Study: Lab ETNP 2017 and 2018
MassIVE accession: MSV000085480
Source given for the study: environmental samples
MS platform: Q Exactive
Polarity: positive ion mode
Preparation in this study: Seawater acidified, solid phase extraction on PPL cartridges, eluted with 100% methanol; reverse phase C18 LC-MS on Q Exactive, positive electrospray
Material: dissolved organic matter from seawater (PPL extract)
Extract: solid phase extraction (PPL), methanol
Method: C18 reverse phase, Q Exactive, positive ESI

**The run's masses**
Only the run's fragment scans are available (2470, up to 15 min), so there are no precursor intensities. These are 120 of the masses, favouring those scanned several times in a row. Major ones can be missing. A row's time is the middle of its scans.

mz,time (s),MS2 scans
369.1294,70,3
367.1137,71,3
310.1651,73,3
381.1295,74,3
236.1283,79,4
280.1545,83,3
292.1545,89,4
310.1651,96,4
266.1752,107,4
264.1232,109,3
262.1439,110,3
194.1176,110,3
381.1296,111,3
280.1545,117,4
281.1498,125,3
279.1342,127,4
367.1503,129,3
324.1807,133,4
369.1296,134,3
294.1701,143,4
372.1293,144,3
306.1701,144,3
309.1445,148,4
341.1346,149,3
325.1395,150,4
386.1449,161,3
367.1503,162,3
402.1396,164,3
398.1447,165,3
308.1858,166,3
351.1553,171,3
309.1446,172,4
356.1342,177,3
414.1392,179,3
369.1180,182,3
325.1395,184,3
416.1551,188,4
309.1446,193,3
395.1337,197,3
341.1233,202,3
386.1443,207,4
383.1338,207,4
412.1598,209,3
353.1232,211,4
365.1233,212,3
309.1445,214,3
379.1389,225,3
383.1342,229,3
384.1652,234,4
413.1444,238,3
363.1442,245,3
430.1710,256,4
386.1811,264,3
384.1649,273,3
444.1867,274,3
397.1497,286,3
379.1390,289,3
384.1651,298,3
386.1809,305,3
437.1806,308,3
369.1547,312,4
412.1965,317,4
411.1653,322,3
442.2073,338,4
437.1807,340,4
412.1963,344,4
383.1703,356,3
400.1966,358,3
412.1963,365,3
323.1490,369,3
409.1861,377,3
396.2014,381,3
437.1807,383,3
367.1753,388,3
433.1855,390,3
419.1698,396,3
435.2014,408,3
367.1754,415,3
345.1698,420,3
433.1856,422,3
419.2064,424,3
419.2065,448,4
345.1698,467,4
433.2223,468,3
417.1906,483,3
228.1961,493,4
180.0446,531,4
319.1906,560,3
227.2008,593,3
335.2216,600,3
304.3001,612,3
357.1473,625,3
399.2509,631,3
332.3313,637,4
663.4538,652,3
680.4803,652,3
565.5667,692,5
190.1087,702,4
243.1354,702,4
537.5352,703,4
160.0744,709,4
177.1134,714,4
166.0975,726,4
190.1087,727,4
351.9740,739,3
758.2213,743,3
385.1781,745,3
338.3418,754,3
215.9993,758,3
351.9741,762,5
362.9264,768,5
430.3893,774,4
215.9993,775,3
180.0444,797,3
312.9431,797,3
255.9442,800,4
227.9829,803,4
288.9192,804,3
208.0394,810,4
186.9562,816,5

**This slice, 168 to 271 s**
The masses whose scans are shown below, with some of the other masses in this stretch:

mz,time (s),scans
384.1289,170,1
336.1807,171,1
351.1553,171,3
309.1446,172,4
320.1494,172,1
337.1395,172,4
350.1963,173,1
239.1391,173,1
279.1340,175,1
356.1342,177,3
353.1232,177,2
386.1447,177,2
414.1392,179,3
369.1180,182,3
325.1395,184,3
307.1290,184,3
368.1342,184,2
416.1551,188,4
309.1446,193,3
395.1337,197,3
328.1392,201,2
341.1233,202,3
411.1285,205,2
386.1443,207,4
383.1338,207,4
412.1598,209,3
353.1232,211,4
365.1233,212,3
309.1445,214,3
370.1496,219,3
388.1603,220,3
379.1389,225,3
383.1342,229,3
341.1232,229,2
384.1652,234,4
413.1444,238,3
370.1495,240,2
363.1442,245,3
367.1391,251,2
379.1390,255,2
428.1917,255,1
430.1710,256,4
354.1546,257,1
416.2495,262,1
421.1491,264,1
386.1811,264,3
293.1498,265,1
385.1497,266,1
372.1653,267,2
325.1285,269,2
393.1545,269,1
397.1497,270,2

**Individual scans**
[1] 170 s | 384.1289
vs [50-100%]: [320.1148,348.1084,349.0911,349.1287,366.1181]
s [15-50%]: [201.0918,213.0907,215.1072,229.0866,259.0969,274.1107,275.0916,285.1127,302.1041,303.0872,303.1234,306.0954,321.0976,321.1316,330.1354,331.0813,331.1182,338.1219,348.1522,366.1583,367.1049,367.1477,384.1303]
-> Ion formula probably C17H22NO9+. (p = 0.85).
Peak assignments:
- 384.1303: C17H22NO9+ precursor
- 366.1181: C17H20NO8+ loss of H2O
- 349.0911: C17H17O8+ loss of H2O + NH3
- 348.1084: C17H18NO7+ loss of 2 H2O
- 331.0813: C17H15O7+ loss of 2 H2O + NH3
- 321.0976: C16H17O7+ loss of CH5NO2
- 306.0954: C12H18O9+•
- 303.0872: C16H15O6+
- 275.0916: C15H15O5+
- 259.0969: C15H15O4+
- 229.0866: C14H13O3+
- 215.1072: C14H15O2+
- 213.0907: C14H13O2+
- 201.0918: C13H13O2+

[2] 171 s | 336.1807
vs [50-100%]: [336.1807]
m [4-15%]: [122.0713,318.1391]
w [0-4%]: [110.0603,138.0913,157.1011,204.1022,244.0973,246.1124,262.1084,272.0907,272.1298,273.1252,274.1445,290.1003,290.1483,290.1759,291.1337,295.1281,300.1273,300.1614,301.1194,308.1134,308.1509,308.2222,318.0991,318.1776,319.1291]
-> Ion formula probably C18H26NO5+. A better scan would help confirm this.

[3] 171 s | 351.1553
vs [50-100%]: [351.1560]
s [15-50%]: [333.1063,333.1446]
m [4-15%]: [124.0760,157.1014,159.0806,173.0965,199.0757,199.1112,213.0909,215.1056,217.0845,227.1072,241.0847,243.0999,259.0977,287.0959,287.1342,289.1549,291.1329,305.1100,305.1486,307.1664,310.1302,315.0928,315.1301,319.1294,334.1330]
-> Ion formula probably C17H23N2O6+. A better scan would help confirm this.

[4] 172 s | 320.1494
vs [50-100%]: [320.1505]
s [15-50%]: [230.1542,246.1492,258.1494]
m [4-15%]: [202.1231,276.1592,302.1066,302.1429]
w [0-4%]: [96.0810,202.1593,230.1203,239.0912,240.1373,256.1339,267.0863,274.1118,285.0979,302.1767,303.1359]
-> C17H22NO5+; most likely C17H21NO5 as [M+H]+. No structure assigned. (p = 0.87).
Peak assignments:
- 320.1505: C17H22NO5+ precursor
- 276.1592: C16H22NO3+ loss of CO2
- 258.1494: C16H20NO2+ loss of CH2O3
- 256.1339: C16H18NO2+ loss of CH2O2 + H2O
- 246.1492: C15H20NO2+ loss of C2H2O3
- 239.0912: C12H15O5+ loss of C5H7N
- 230.1542: C15H20NO+ loss of C2H2O4
- 202.1593: C14H20N+
- 202.1231: C13H16NO+
- 96.0810: C6H10N+

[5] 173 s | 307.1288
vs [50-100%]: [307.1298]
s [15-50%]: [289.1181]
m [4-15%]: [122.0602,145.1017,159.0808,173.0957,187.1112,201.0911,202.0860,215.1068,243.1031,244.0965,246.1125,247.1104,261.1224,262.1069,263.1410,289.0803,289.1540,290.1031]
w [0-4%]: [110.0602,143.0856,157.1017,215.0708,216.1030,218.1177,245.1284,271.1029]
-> Ion formula probably C15H19N2O5+. (p = 0.85).
Peak assignments:
- 307.1298: C15H19N2O5+ precursor
- 290.1031: C15H16NO5+ loss of NH3
- 289.1181: C15H17N2O4+ loss of H2O
- 262.1069: C14H16NO4+ loss of CH3NO
- 246.1125: C14H16NO3+ loss of CH3NO2
- 245.1284: C14H17N2O2+ loss of CH2O3
- 244.0965: C14H14NO3+ loss of CH5NO2
- 218.1177: C13H16NO2+ loss of C2H3NO3
- 216.1030: C13H14NO2+ loss of C2H5NO3
- 215.1068: C14H15O2+ loss of CH4N2O3
- 215.0708: C13H11O3+ loss of C2H8N2O2
- 202.0860: C12H12NO2+
- 201.0911: C13H13O2+
- 187.1112: C13H15O+
- 173.0957: C12H13O+
- 159.0808: C11H11O+
- 157.1017: C12H13+
- 145.1017: C11H13+
- 143.0856: C11H11+
- 122.0602: C7H8NO+
- 110.0602: C6H8NO+

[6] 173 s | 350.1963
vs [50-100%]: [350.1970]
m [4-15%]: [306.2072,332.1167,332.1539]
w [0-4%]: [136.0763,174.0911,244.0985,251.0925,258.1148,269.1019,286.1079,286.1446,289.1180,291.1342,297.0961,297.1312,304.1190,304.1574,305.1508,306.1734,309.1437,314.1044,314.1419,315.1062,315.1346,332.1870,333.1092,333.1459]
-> Likely metal adduct ion. (p = 0.60)

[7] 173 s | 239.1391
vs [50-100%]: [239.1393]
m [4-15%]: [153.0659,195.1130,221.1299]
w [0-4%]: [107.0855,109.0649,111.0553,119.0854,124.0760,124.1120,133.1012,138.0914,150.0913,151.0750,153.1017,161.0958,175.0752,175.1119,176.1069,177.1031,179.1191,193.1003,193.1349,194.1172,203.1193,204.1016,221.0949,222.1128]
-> C12H19N2O3+; most likely C12H18N2O3 as [M+H]+. No structure assigned. (p = 0.78).
Peak assignments:
- 239.1393: C12H19N2O3+ precursor
- 222.1128: C12H16NO3+ loss of NH3
- 204.1016: C12H14NO2+ loss of H2O + NH3
- 195.1130: C10H15N2O2+ loss of C2H4O
- 194.1172: C11H16NO2+ loss of CH3NO
- 177.1031: C10H13N2O+ loss of C2H6O2
- 176.1069: C11H14NO+ loss of CH5NO2
- 175.0752: C11H11O2+
- 161.0958: C11H13O+ loss of CH6N2O2
- 153.1017: C8H13N2O+ loss of C4H6O2
- 153.0659: C7H9N2O2+ loss of C5H10O
- 151.0750: C9H11O2+ loss of C3H8N2O
- 150.0913: C9H12NO+ loss of C3H7NO2
- 138.0914: C8H12NO+
- 133.1012: C10H13+
- 124.1120: C8H14N+
- 124.0760: C7H10NO+
- 119.0854: C9H11+
- 111.0553: C5H7N2O+
- 109.0649: C7H9O+
- 107.0855: C8H11+

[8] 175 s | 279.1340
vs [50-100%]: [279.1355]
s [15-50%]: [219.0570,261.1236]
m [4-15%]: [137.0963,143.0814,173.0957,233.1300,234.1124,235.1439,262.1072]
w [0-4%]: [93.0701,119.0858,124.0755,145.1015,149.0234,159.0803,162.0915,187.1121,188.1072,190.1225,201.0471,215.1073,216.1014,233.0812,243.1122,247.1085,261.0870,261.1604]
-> Ion formula probably C14H19N2O4+. A better scan would help confirm this. (p = 0.82).
Peak assignments:
- 279.1355: C14H19N2O4+ precursor
- 262.1072: C14H16NO4+ loss of NH3
- 261.1236: C14H17N2O3+ loss of H2O
- 247.1085: C13H15N2O3+ loss of CH4O
- 243.1122: C14H15N2O2+ loss of 2 H2O
- 235.1439: C13H19N2O2+ loss of CO2
- 234.1124: C13H16NO3+ loss of CH3NO
- 233.0812: C13H13O4+ loss of CH6N2
- 216.1014: C13H14NO2+ loss of CH5NO2
- 190.1225: C12H16NO+ loss of C2H3NO3
- 188.1072: C12H14NO+ loss of C2H5NO3
- 187.1121: C13H15O+ loss of CH4N2O3
- 173.0957: C12H13O+
- 162.0915: C10H12NO+
- 159.0803: C11H11O+
- 149.0234: C8H5O3+
- 145.1015: C11H13+
- 143.0814: C6H11N2O2+
- 137.0963: C9H13O+
- 124.0755: C7H10NO+
- 119.0858: C9H11+
- 93.0701: C7H9+

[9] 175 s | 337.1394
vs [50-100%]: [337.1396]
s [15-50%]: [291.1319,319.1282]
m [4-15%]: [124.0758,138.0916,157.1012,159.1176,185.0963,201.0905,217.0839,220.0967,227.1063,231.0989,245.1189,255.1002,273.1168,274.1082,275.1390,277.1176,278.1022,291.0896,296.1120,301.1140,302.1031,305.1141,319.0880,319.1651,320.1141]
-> Ion formula probably C16H21N2O6+. (p = 0.90).
Peak assignments:
- 337.1396: C16H21N2O6+ precursor
- 320.1141: C16H18NO6+ loss of NH3
- 319.1282: C16H19N2O5+ loss of H2O
- 305.1141: C15H17N2O5+ loss of CH4O
- 302.1031: C16H16NO5+ loss of H2O + NH3
- 278.1022: C14H16NO5+ loss of C2H5NO
- 275.1390: C15H19N2O3+ loss of CH2O3
- 274.1082: C15H16NO4+ loss of CH5NO2
- 227.1063: C15H15O2+
- 220.0967: C12H14NO3+
- 201.0905: C13H13O2+
- 185.0963: C13H13O+
- 159.1176: C12H15+
- 157.1012: C12H13+
- 138.0916: C8H12NO+
- 124.0758: C7H10NO+

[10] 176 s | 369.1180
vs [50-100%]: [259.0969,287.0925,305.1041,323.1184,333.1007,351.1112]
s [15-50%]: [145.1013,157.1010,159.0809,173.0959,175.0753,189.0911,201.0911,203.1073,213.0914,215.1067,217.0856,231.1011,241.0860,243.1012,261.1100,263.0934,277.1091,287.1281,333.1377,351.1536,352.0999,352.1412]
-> Ion formula probably C17H21O9+. (p = 0.68).
Peak assignments:
- 287.0925: C16H15O5+
- 259.0969: C15H15O4+
- 243.1012: C15H15O3+
- 241.0860: C15H13O3+
- 231.1011: C14H15O3+
- 217.0856: C13H13O3+
- 215.1067: C14H15O2+
- 213.0914: C14H13O2+
- 203.1073: C13H15O2+
- 201.0911: C13H13O2+
- 189.0911: C12H13O2+
- 175.0753: C11H11O2+
- 173.0959: C12H13O+
- 159.0809: C11H11O+
- 157.1010: C12H13+
- 145.1013: C11H13+

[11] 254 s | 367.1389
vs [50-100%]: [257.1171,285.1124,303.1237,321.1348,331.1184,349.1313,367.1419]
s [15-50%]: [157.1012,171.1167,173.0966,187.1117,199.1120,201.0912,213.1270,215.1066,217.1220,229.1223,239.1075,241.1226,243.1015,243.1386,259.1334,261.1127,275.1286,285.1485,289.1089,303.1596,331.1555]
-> Neutral losses: 2 H2O to 331.1184, CH2O2 to 321.1348, CH2O2 + H2O to 303.1237. Fragments with one fitting formula: 171.1167 C13H15+, 157.1012 C12H13+. No formula scored well. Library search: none.

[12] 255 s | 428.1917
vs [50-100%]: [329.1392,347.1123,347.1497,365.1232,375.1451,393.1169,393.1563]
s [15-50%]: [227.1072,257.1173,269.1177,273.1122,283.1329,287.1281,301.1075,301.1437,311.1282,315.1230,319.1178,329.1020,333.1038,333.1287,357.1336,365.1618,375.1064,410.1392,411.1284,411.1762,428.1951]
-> C20H30NO9+; most likely C20H26O9 as [M+NH4]+. No structure assigned. (p = 0.96).
Peak assignments:
- 428.1951: C20H30NO9+ precursor
- 375.1451: C20H23O7+ loss of 2 H2O + NH3
- 365.1232: C18H21O8+
- 357.1336: C20H21O6+
- 347.1497: C19H23O6+
- 347.1123: C18H19O7+
- 329.1392: C19H21O5+
- 329.1020: C18H17O6+
- 319.1178: C17H19O6+
- 315.1230: C18H19O5+
- 311.1282: C19H19O4+
- 301.1437: C18H21O4+
- 301.1075: C17H17O5+
- 287.1281: C17H19O4+
- 283.1329: C18H19O3+
- 269.1177: C17H17O3+
- 227.1072: C15H15O2+

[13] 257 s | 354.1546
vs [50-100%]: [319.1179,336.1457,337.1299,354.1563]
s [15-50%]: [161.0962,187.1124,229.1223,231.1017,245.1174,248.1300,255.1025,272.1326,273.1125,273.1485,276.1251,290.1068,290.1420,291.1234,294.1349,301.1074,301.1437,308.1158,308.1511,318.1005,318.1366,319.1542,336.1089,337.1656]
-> Ion formula C17H24NO7+; adduct and structure open.

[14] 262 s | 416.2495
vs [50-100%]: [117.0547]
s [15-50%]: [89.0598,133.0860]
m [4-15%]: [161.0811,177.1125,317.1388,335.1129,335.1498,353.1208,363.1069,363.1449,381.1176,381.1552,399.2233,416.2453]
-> Tentatively COC(=O)COCCOCCOCCOCCOCCOCCOCCO or a related isomer (C17H34O10, [M+NH4]+). (p = 0.52).
Chance of each structure for C17H34O10 [M+NH4]+:
- COC(=O)COCCOCCOCCOCCOCCOCCOCCO: 38%
- other: 62%
Peak assignments:
- 416.2453: C17H38NO10+ precursor
- 399.2233: C17H35O10+ loss of NH3
- 177.1125: C8H17O4+
- 161.0811: C7H13O4+
- 133.0860: C6H13O3+
- 117.0547: C5H9O3+
- 89.0598: C4H9O2+

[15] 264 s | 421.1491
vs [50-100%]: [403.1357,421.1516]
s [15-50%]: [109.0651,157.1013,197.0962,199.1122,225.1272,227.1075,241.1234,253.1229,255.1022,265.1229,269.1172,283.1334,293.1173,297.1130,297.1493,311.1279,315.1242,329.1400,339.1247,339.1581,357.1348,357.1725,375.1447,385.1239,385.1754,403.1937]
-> Ion formula C21H25O9+; adduct and structure open. (p = 0.92).
Peak assignments:
- 421.1516: C21H25O9+ precursor
- 375.1447: C20H23O7+ loss of CH2O2
- 357.1348: C20H21O6+ loss of CH2O2 + H2O
- 311.1279: C19H19O4+
- 297.1493: C19H21O3+
- 297.1130: C18H17O4+
- 293.1173: C19H17O3+
- 283.1334: C18H19O3+
- 269.1172: C17H17O3+
- 265.1229: C18H17O2+
- 255.1022: C16H15O3+
- 253.1229: C17H17O2+
- 241.1234: C16H17O2+
- 227.1075: C15H15O2+
- 225.1272: C16H17O+
- 199.1122: C14H15O+
- 197.0962: C14H13O+
- 157.1013: C12H13+
- 109.0651: C7H9O+

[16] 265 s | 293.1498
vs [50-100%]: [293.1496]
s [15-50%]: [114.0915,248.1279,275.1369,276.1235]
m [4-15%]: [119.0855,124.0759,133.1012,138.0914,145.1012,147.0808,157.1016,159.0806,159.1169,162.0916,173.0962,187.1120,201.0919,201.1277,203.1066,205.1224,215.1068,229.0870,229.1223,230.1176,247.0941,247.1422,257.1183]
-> Ion formula probably C15H21N2O4+. (p = 0.84).
Peak assignments:
- 293.1496: C15H21N2O4+ precursor
- 276.1235: C15H18NO4+ loss of NH3
- 248.1279: C14H18NO3+ loss of CH3NO
- 230.1176: C14H16NO2+ loss of CH5NO2
- 229.0870: C14H13O3+
- 215.1068: C14H15O2+ loss of CH6N2O2
- 205.1224: C13H17O2+ loss of C2H4N2O2
- 203.1066: C13H15O2+ loss of C2H6N2O2
- 201.1277: C14H17O+ loss of CH4N2O3
- 201.0919: C13H13O2+ loss of C2H8N2O2
- 187.1120: C13H15O+
- 173.0962: C12H13O+
- 162.0916: C10H12NO+
- 159.1169: C12H15+
- 159.0806: C11H11O+
- 157.1016: C12H13+
- 147.0808: C10H11O+
- 145.1012: C11H13+
- 138.0914: C8H12NO+
- 133.1012: C10H13+
- 124.0759: C7H10NO+
- 119.0855: C9H11+
- 114.0915: C6H12NO+

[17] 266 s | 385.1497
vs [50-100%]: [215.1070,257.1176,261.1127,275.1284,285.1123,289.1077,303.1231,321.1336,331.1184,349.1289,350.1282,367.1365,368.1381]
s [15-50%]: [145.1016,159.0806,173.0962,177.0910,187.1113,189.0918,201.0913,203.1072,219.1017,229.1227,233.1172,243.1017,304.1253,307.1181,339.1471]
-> Ion formula probably C18H25O9+. (p = 0.84).
Peak assignments:
- 349.1289: C18H21O7+ loss of 2 H2O
- 331.1184: C18H19O6+ loss of 3 H2O
- 321.1336: C17H21O6+ loss of CH2O2 + H2O
- 307.1181: C16H19O6+ loss of C2H6O3
- 303.1231: C17H19O5+
- 289.1077: C16H17O5+
- 285.1123: C17H17O4+
- 275.1284: C16H19O4+
- 261.1127: C15H17O4+
- 257.1176: C16H17O3+
- 243.1017: C15H15O3+
- 233.1172: C14H17O3+
- 229.1227: C15H17O2+
- 219.1017: C13H15O3+
- 215.1070: C14H15O2+
- 203.1072: C13H15O2+
- 201.0913: C13H13O2+
- 189.0918: C12H13O2+
- 187.1113: C13H15O+
- 177.0910: C11H13O2+
- 173.0962: C12H13O+
- 159.0806: C11H11O+
- 145.1016: C11H13+

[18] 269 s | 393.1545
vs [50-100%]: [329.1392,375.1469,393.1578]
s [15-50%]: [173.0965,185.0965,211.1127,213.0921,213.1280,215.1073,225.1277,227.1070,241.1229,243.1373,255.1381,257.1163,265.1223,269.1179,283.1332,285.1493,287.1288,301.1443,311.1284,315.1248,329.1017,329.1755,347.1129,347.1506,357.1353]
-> Neutral losses: C2H6O to 347.1129, CH2O2 + H2O to 329.1392, C6H12O6 to 213.0921. No formula scored well. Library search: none.

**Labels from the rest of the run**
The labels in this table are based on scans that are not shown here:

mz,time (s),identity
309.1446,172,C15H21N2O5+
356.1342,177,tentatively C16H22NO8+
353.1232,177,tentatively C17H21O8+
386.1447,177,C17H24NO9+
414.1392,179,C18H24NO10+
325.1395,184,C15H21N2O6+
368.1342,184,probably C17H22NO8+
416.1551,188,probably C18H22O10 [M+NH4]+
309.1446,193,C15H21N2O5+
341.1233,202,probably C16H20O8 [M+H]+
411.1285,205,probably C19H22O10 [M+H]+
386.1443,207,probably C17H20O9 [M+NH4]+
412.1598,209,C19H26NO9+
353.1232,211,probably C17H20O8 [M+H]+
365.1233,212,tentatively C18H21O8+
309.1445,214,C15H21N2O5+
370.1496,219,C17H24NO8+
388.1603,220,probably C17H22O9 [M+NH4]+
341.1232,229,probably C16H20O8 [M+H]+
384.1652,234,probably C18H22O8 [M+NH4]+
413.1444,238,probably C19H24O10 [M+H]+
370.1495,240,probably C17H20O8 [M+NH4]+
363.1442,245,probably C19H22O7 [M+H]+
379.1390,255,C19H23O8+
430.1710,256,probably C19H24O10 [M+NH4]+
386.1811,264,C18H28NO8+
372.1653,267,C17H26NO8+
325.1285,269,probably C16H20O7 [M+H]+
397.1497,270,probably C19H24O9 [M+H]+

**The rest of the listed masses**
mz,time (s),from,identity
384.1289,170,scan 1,tentatively C17H22NO9+
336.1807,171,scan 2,tentatively C18H26NO5+
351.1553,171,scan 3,tentatively C17H23N2O6+
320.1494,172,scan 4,probably C17H21NO5 [M+H]+
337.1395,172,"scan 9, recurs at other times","tentatively C16H21N2O6+ (perhaps background, or a peak's tail)"
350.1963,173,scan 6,probably a metal adduct ion
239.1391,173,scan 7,probably C12H18N2O3 [M+H]+
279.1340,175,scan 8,tentatively C14H19N2O4+
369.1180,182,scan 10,tentatively C17H21O9+
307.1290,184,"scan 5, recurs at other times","tentatively C15H19N2O5+ (perhaps background, or a peak's tail)"
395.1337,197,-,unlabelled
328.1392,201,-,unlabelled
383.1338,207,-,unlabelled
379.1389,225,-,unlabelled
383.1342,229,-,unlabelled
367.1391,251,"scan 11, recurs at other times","unlabelled (perhaps background, or a peak's tail)"
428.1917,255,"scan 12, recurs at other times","probably C20H26O9 [M+NH4]+ (perhaps background, or a peak's tail)"
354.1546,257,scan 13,probably C17H24NO7+
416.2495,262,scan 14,"tentatively COC(=O)COCCOCCOCCOCCOCCOCCOCCO or an isomer, C17H34O10 [M+NH4]+, usually a lab contaminant"
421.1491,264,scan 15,C21H25O9+
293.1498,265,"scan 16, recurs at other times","tentatively C15H21N2O4+ (perhaps background, or a peak's tail)"
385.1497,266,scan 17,tentatively C18H25O9+
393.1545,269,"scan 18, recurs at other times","unlabelled (perhaps background, or a peak's tail)"